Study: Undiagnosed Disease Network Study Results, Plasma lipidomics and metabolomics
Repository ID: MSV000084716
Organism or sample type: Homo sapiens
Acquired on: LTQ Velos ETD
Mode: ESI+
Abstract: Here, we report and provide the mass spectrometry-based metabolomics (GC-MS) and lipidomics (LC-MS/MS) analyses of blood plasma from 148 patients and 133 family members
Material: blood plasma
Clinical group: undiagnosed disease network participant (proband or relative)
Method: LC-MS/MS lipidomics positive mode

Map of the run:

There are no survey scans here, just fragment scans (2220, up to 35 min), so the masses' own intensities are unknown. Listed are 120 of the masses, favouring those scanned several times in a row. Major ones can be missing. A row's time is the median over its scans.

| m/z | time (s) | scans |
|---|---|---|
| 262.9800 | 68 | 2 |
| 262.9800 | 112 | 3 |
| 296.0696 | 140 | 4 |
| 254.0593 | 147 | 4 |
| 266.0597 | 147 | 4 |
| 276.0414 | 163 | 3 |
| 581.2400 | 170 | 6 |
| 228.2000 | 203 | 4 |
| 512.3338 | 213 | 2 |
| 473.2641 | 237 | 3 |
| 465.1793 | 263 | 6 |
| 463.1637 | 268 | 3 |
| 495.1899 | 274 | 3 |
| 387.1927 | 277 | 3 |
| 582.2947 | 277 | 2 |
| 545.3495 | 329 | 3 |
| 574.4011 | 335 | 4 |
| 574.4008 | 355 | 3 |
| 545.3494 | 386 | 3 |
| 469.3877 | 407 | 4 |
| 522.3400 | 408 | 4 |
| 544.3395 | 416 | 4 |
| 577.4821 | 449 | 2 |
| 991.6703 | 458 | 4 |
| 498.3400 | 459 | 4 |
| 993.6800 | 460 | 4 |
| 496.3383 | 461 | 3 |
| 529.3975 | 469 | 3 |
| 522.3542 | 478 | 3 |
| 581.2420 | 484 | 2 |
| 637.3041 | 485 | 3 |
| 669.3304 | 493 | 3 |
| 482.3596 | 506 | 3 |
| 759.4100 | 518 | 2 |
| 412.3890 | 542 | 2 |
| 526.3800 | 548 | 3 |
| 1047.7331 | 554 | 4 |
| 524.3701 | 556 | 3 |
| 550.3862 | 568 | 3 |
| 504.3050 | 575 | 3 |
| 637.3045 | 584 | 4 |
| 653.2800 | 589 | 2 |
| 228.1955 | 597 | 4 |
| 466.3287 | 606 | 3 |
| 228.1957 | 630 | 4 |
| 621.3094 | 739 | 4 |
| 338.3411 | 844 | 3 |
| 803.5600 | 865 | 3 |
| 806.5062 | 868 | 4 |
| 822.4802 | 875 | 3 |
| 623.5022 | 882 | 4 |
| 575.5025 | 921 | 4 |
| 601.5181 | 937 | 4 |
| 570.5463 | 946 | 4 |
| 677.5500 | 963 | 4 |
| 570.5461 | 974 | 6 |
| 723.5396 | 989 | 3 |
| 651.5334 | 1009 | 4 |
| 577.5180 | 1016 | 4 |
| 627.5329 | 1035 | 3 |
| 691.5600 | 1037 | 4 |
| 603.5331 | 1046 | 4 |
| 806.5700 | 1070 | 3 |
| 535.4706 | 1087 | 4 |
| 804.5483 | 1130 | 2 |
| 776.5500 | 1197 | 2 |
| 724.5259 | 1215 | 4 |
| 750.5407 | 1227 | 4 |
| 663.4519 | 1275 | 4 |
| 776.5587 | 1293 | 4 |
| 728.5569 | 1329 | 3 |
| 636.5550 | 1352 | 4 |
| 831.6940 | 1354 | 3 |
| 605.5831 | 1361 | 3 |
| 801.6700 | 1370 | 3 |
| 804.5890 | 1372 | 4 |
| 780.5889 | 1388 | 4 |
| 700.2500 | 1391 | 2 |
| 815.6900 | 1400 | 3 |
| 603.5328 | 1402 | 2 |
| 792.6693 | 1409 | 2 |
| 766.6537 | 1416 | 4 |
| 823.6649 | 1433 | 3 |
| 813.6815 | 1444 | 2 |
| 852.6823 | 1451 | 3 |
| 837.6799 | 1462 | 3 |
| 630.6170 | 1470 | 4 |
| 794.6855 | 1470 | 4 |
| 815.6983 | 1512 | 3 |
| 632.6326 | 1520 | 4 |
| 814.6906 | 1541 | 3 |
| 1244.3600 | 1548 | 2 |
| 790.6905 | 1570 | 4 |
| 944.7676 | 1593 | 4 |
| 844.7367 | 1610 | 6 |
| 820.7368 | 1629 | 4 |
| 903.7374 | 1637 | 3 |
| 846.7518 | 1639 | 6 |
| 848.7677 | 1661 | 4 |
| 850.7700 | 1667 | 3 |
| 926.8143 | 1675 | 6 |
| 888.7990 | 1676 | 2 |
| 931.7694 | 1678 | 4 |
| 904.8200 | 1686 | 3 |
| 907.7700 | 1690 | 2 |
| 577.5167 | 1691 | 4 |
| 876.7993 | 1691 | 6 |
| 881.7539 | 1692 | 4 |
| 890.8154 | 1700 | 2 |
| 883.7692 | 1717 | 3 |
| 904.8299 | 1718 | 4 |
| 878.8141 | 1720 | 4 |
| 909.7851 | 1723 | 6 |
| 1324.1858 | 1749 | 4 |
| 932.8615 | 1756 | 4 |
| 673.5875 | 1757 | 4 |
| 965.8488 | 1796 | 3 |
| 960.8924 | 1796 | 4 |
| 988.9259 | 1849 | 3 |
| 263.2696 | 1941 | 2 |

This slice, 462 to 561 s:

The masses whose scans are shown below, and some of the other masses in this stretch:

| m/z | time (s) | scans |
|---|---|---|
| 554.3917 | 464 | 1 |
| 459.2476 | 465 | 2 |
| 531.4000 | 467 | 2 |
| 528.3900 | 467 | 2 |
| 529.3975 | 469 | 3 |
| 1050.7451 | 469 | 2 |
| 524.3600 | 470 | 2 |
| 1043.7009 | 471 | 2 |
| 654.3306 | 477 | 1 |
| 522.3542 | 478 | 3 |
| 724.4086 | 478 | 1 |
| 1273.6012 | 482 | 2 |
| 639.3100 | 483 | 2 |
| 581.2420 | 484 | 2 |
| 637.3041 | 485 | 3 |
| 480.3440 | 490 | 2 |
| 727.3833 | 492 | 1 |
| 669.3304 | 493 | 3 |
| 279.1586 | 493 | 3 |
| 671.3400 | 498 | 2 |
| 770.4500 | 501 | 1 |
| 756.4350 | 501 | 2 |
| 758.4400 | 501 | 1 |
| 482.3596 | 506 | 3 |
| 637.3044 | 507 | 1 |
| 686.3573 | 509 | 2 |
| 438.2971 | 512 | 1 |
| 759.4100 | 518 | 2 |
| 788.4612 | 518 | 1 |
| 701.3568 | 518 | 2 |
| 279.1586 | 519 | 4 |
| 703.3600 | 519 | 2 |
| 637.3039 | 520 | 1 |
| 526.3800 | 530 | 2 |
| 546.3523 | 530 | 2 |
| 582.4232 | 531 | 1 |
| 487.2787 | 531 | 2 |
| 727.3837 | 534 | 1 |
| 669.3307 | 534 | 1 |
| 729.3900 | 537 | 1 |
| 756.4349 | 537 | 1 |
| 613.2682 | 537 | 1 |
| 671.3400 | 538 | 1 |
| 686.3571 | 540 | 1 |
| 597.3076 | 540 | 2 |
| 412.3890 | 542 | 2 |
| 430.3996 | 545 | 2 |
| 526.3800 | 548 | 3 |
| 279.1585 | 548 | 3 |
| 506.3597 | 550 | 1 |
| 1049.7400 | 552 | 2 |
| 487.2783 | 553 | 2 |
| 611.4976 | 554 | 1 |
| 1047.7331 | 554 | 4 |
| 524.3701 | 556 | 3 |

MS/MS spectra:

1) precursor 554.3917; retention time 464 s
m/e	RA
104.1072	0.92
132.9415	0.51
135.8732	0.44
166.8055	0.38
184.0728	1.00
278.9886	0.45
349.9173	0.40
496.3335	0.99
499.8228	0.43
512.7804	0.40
Tentative composition C26H57N3O7P+. A better scan would help confirm this.

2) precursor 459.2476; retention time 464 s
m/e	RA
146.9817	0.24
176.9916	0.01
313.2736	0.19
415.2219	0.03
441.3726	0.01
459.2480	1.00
[M+Na]+ of C21H41O7P; a weak lead is C=COP(=O)(O)OCC(O)COC(=O)CCCCCCCCCCCCCCC or something close to it.
Candidates for C21H41O7P [M+Na]+, with the chance of each: C=COP(=O)(O)OCC(O)COC(=O)CCCCCCCCCCCCCCC, p=0.25; CCCCCCCCCCCCCCCC(=O)OCC(O)COP1(=O)OCCO1 (in silico), p=0.10; other, p=0.65
Assigned peaks: 459.2480 C21H41NaO7P+ precursor; 415.2219 C19H37NaO6P+ (C2H4O lost); 313.2736 C19H37O3+; 146.9817 C2H5NaO4P+

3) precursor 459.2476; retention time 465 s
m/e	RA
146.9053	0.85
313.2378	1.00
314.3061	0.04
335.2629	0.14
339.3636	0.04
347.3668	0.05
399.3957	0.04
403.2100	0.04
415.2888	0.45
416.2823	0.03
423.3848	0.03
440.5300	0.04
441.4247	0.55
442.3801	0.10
Tentative composition C21H41NaO7P+. A better scan would help confirm this.

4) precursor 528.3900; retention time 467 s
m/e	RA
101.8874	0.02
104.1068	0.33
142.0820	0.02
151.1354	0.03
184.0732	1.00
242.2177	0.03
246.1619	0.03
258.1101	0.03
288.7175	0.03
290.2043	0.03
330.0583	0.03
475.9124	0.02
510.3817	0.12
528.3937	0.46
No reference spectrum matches. No confident formula. Precursor loses H2O to 510.3817. Small ions: 104.1068 C5H14NO+. Commonly read as 104.1068 (choline), though other structures fit.

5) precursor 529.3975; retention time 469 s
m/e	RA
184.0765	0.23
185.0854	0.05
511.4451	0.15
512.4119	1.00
Tentative composition C32H53N2O4+. A better scan would help confirm this. Much of the strong signal is not assigned to this ion.

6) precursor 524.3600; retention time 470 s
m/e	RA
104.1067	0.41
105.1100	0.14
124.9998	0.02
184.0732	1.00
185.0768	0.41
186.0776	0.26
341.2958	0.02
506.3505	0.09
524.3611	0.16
Tentative composition C26H53NO7P+. Likely class: Glycerophospholipids. What was isolated is the M+2 isotope of that ion.

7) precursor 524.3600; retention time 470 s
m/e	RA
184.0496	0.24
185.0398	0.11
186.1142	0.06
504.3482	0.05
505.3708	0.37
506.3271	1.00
Tentative composition C26H53NO7P+. What was isolated is the M+2 isotope of that ion.

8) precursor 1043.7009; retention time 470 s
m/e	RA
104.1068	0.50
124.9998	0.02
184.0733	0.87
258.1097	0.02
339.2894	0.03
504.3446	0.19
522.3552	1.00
Ion formula C52H105N2O14P2+; adduct and structure open.
Assigned peaks: 184.0733 C5H15NO4P+; 104.1068 C5H14NO+

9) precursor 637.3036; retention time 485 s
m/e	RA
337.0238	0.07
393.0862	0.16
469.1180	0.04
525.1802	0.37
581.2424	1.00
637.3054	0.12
Tentative composition C33H51O8P2+. Another ion of the same compound would help confirm this.
Assigned peaks: 637.3054 C33H51O8P2+ precursor; 581.2424 C29H43O8P2+ (C4H8 lost); 525.1802 C25H35O8P2+; 469.1180 C21H27O8P2+; 393.0862 C15H23O8P2+; 337.0238 C11H15O8P2+

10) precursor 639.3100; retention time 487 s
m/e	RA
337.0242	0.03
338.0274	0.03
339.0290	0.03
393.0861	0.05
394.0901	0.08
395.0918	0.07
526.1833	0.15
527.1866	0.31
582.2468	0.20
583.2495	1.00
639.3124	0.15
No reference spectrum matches. Tentative formulas, best first: C31H47N2O12+ 0.10. Precursor loses C4H8 to 583.2495.

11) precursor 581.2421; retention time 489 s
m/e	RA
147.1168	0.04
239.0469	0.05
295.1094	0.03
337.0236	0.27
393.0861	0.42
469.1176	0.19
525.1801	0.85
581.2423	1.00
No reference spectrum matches. Tentative formulas, best first: C30H37N4O6S+ 0.08. Precursor loses C4H8 to 525.1801. Small ions: 147.1168 C11H15+.

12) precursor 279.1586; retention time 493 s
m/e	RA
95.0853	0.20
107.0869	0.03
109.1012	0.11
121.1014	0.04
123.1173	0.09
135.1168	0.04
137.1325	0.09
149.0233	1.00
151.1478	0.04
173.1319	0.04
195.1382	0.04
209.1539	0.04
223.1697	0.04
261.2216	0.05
Likely formula C16H22O4 ([M+H]+, ion C16H23O4+). Likely class: Benzene and substituted derivatives.
Assigned peaks: 223.1697 C14H23O2+ (C2O2 lost); 195.1382 C12H19O2+ (C4H4O2 lost); 149.0233 C8H5O3+; 137.1325 C10H17+; 135.1168 C10H15+; 123.1173 C9H15+; 109.1012 C8H13+; 95.0853 C7H11+

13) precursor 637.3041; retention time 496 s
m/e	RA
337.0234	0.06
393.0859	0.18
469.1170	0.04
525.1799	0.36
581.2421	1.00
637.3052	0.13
Tentative composition C33H51O8P2+. Another ion of the same compound would help confirm this.
Assigned peaks: 637.3052 C33H51O8P2+ precursor; 581.2421 C29H43O8P2+ (C4H8 lost); 525.1799 C25H35O8P2+; 469.1170 C21H27O8P2+; 393.0859 C15H23O8P2+; 337.0234 C11H15O8P2+

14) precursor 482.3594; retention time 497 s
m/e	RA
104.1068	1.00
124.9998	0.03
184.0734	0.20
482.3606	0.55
Probably LPC O-16:0, C24H52NO6P, as [M+H]+.
Assigned peaks: 482.3606 C24H53NO6P+ precursor; 184.0734 C5H15NO4P+; 104.1068 C5H14NO+

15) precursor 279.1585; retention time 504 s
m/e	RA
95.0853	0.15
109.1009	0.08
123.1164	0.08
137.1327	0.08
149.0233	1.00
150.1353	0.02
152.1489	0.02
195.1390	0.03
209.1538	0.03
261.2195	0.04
[M+H]+ of C16H22O4; a weak lead is Dibutyl phthalate, CCCCOC(=O)c1ccccc1C(=O)OCCCC or something close to it. Likely class: Benzene and substituted derivatives.
Assigned peaks: 149.0233 C8H5O3+; 137.1327 C10H17+; 123.1164 C9H15+; 109.1009 C8H13+; 95.0853 C7H11+

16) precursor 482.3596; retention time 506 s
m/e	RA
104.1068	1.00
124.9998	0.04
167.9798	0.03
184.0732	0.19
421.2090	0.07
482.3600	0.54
Tentatively the lipid LPC O-16:0 (C24H52NO6P, [M+H]+). A better scan would help confirm this.
Assigned peaks: 482.3600 C24H53NO6P+ precursor; 184.0732 C5H15NO4P+; 104.1068 C5H14NO+

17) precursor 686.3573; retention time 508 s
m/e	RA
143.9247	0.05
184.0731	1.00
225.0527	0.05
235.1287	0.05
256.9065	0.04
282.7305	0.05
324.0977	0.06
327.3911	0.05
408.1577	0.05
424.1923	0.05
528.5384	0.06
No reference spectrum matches. Tentative formulas, best first: C43H48N3O5+ 0.08.

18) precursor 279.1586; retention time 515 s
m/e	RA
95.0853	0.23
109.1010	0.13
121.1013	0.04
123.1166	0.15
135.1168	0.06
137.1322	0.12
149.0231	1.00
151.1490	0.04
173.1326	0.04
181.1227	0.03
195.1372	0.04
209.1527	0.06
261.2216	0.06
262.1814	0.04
Likely formula C16H22O4 ([M+H]+, ion C16H23O4+).
Assigned peaks: 209.1527 C13H21O2+ (C3H2O2 lost); 195.1372 C12H19O2+ (C4H4O2 lost); 173.1326 C13H17+; 149.0231 C8H5O3+; 137.1322 C10H17+; 135.1168 C10H15+; 123.1166 C9H15+; 109.1010 C8H13+; 95.0853 C7H11+

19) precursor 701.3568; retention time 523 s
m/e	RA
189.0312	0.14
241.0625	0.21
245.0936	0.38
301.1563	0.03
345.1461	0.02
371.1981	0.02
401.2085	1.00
Tentative composition C35H59O10P2+.
Assigned peaks: 401.2085 C20H34O6P+; 245.0936 C11H18O4P+; 241.0625 C11H14O4P+; 189.0312 C7H10O4P+

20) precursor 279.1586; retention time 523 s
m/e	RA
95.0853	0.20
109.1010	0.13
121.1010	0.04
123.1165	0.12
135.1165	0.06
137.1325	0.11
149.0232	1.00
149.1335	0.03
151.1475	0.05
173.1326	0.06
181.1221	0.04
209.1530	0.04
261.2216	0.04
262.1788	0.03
Likely formula C16H22O4 ([M+H]+, ion C16H23O4+). Likely class: Benzene and substituted derivatives.
Assigned peaks: 181.1221 C11H17O2+ (C5H6O2 lost); 173.1326 C13H17+; 151.1475 C11H19+; 149.0232 C8H5O3+; 137.1325 C10H17+; 135.1165 C10H15+; 123.1165 C9H15+; 121.1010 C9H13+; 109.1010 C8H13+; 95.0853 C7H11+

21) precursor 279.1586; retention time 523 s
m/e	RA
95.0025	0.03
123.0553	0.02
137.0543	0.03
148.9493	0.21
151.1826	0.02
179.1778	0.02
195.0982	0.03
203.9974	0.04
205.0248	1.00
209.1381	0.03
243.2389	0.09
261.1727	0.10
Ion formula C16H23O4+; adduct and structure open. A better scan would help confirm this. Much of the strong signal is not assigned to this ion.

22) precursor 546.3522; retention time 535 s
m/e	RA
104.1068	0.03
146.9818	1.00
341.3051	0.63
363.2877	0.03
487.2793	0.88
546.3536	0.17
Probably LPC 18:0, C26H54NO7P, as [M+Na]+.
Assigned peaks: 546.3536 C26H54NNaO7P+ precursor; 487.2793 C23H45NaO7P+ (C3H9N lost); 341.3051 C21H41O3+; 146.9818 C2H5NaO4P+

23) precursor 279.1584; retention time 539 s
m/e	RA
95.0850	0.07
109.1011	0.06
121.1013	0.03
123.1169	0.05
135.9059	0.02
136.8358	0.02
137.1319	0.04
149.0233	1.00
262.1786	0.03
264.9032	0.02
[M+H]+ of C16H22O4; a weak lead is Dibutyl phthalate, CCCCOC(=O)c1ccccc1C(=O)OCCCC or something close to it.
Assigned peaks: 149.0233 C8H5O3+; 137.1319 C10H17+; 123.1169 C9H15+; 109.1011 C8H13+; 95.0850 C7H11+

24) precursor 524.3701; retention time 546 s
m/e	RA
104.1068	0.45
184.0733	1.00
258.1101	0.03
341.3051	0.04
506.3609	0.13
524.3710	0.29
lysophosphatidylcholine; LPC 18:0; C26H54NO7P; [M+H]+.
Assigned peaks: 524.3710 C26H55NO7P+ precursor; 506.3609 C26H53NO6P+ (H2O lost); 184.0733 C5H15NO4P+; 104.1068 C5H14NO+

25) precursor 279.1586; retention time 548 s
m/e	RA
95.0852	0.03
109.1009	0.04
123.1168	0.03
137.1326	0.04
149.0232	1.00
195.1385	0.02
[M+H]+ of C16H22O4; a weak lead is Dibutyl phthalate, CCCCOC(=O)c1ccccc1C(=O)OCCCC or something close to it. Likely class: Benzene and substituted derivatives.
Assigned peaks: 149.0232 C8H5O3+; 109.1009 C8H13+

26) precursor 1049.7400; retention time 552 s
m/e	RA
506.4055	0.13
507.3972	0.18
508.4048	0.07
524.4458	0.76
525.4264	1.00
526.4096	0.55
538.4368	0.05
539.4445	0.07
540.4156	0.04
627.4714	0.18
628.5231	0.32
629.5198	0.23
Ion formula C52H109N2O14P2+; adduct and structure open. What was isolated is the M+2 isotope of that ion.

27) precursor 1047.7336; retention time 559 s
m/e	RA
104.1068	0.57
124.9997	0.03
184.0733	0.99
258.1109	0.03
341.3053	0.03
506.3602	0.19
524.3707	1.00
This mass peaks at the same time as that of scan 24, and the two masses fit one molecule, C26H54NO7P, as [M+H]+ there and [2M+H]+ here. That would make the ion C52H109N2O14P2+.
Assigned peaks: 184.0733 C5H15NO4P+; 104.1068 C5H14NO+

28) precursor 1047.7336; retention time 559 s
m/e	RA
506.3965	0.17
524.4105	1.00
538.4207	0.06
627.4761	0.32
This mass peaks at the same time as that of scan 24, and the two masses fit one molecule, C26H54NO7P, as [M+H]+ there and [2M+H]+ here. The ion is then C52H109N2O14P2+.

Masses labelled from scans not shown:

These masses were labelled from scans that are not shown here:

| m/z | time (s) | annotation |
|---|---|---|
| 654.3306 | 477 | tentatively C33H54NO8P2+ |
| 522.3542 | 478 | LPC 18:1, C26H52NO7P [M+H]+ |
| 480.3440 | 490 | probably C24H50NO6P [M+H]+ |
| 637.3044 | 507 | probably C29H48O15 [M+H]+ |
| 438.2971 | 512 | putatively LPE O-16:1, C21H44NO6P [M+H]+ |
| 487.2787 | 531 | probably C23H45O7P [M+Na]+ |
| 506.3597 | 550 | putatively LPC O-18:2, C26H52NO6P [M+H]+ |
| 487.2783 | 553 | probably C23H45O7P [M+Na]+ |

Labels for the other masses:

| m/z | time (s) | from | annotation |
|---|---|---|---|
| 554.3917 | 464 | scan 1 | tentatively C26H57N3O7P+ |
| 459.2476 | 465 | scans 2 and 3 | tentatively C=COP(=O)(O)OCC(O)COC(=O)CCCCCCCCCCCCCCC or an isomer, C21H41O7P [M+Na]+ |
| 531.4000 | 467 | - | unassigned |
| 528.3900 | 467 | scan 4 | unassigned |
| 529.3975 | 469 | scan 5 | tentatively C32H53N2O4+ (the spectrum may be mixed) |
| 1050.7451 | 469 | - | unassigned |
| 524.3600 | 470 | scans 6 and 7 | perhaps an isotope peak of C26H53NO7P+ |
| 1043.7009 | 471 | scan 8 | C52H105N2O14P2+ |
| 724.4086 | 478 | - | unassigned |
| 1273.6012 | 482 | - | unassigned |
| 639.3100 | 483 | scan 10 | unassigned |
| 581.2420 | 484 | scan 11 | unassigned |
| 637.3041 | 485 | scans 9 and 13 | tentatively C33H51O8P2+ |
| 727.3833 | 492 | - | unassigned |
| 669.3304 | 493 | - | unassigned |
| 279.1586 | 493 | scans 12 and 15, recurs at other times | tentatively Dibutyl phthalate or an isomer, C16H22O4 [M+H]+, usually a lab contaminant (perhaps background, or a peak's tail) |
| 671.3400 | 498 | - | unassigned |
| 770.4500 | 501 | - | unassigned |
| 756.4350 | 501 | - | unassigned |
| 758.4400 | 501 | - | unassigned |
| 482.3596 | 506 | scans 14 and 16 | likely LPC O-16:0, C24H52NO6P [M+H]+ |
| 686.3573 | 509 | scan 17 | unassigned |
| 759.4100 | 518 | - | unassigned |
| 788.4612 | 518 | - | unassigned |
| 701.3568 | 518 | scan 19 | tentatively C35H59O10P2+ |
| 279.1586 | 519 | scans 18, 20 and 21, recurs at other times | probably C16H22O4 [M+H]+ (perhaps background, or a peak's tail) |
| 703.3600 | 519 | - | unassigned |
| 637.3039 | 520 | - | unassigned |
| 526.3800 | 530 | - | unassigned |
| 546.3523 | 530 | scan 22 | likely LPC 18:0, C26H54NO7P [M+Na]+ |
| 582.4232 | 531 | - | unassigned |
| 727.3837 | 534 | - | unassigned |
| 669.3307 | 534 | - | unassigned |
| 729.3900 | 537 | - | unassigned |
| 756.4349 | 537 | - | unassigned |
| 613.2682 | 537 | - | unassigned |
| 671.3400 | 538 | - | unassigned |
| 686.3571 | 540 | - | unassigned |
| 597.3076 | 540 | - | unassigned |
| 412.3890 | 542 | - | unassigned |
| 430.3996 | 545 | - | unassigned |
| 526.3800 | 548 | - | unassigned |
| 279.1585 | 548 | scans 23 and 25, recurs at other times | tentatively Dibutyl phthalate or an isomer, C16H22O4 [M+H]+, usually a lab contaminant (perhaps background, or a peak's tail) |
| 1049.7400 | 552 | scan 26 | perhaps an isotope peak of C52H109N2O14P2+ |
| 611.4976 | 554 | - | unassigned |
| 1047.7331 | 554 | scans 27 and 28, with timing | probably [2M+H]+ of the molecule that gives 524.3701 (LPC 18:0) |
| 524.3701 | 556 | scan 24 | LPC 18:0, C26H54NO7P [M+H]+ |

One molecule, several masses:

- At 556 s, 2 masses probably come from one molecule, LPC 18:0 (C26H54NO7P): 524.3701 [M+H]+ and 1047.7331 [2M+H]+.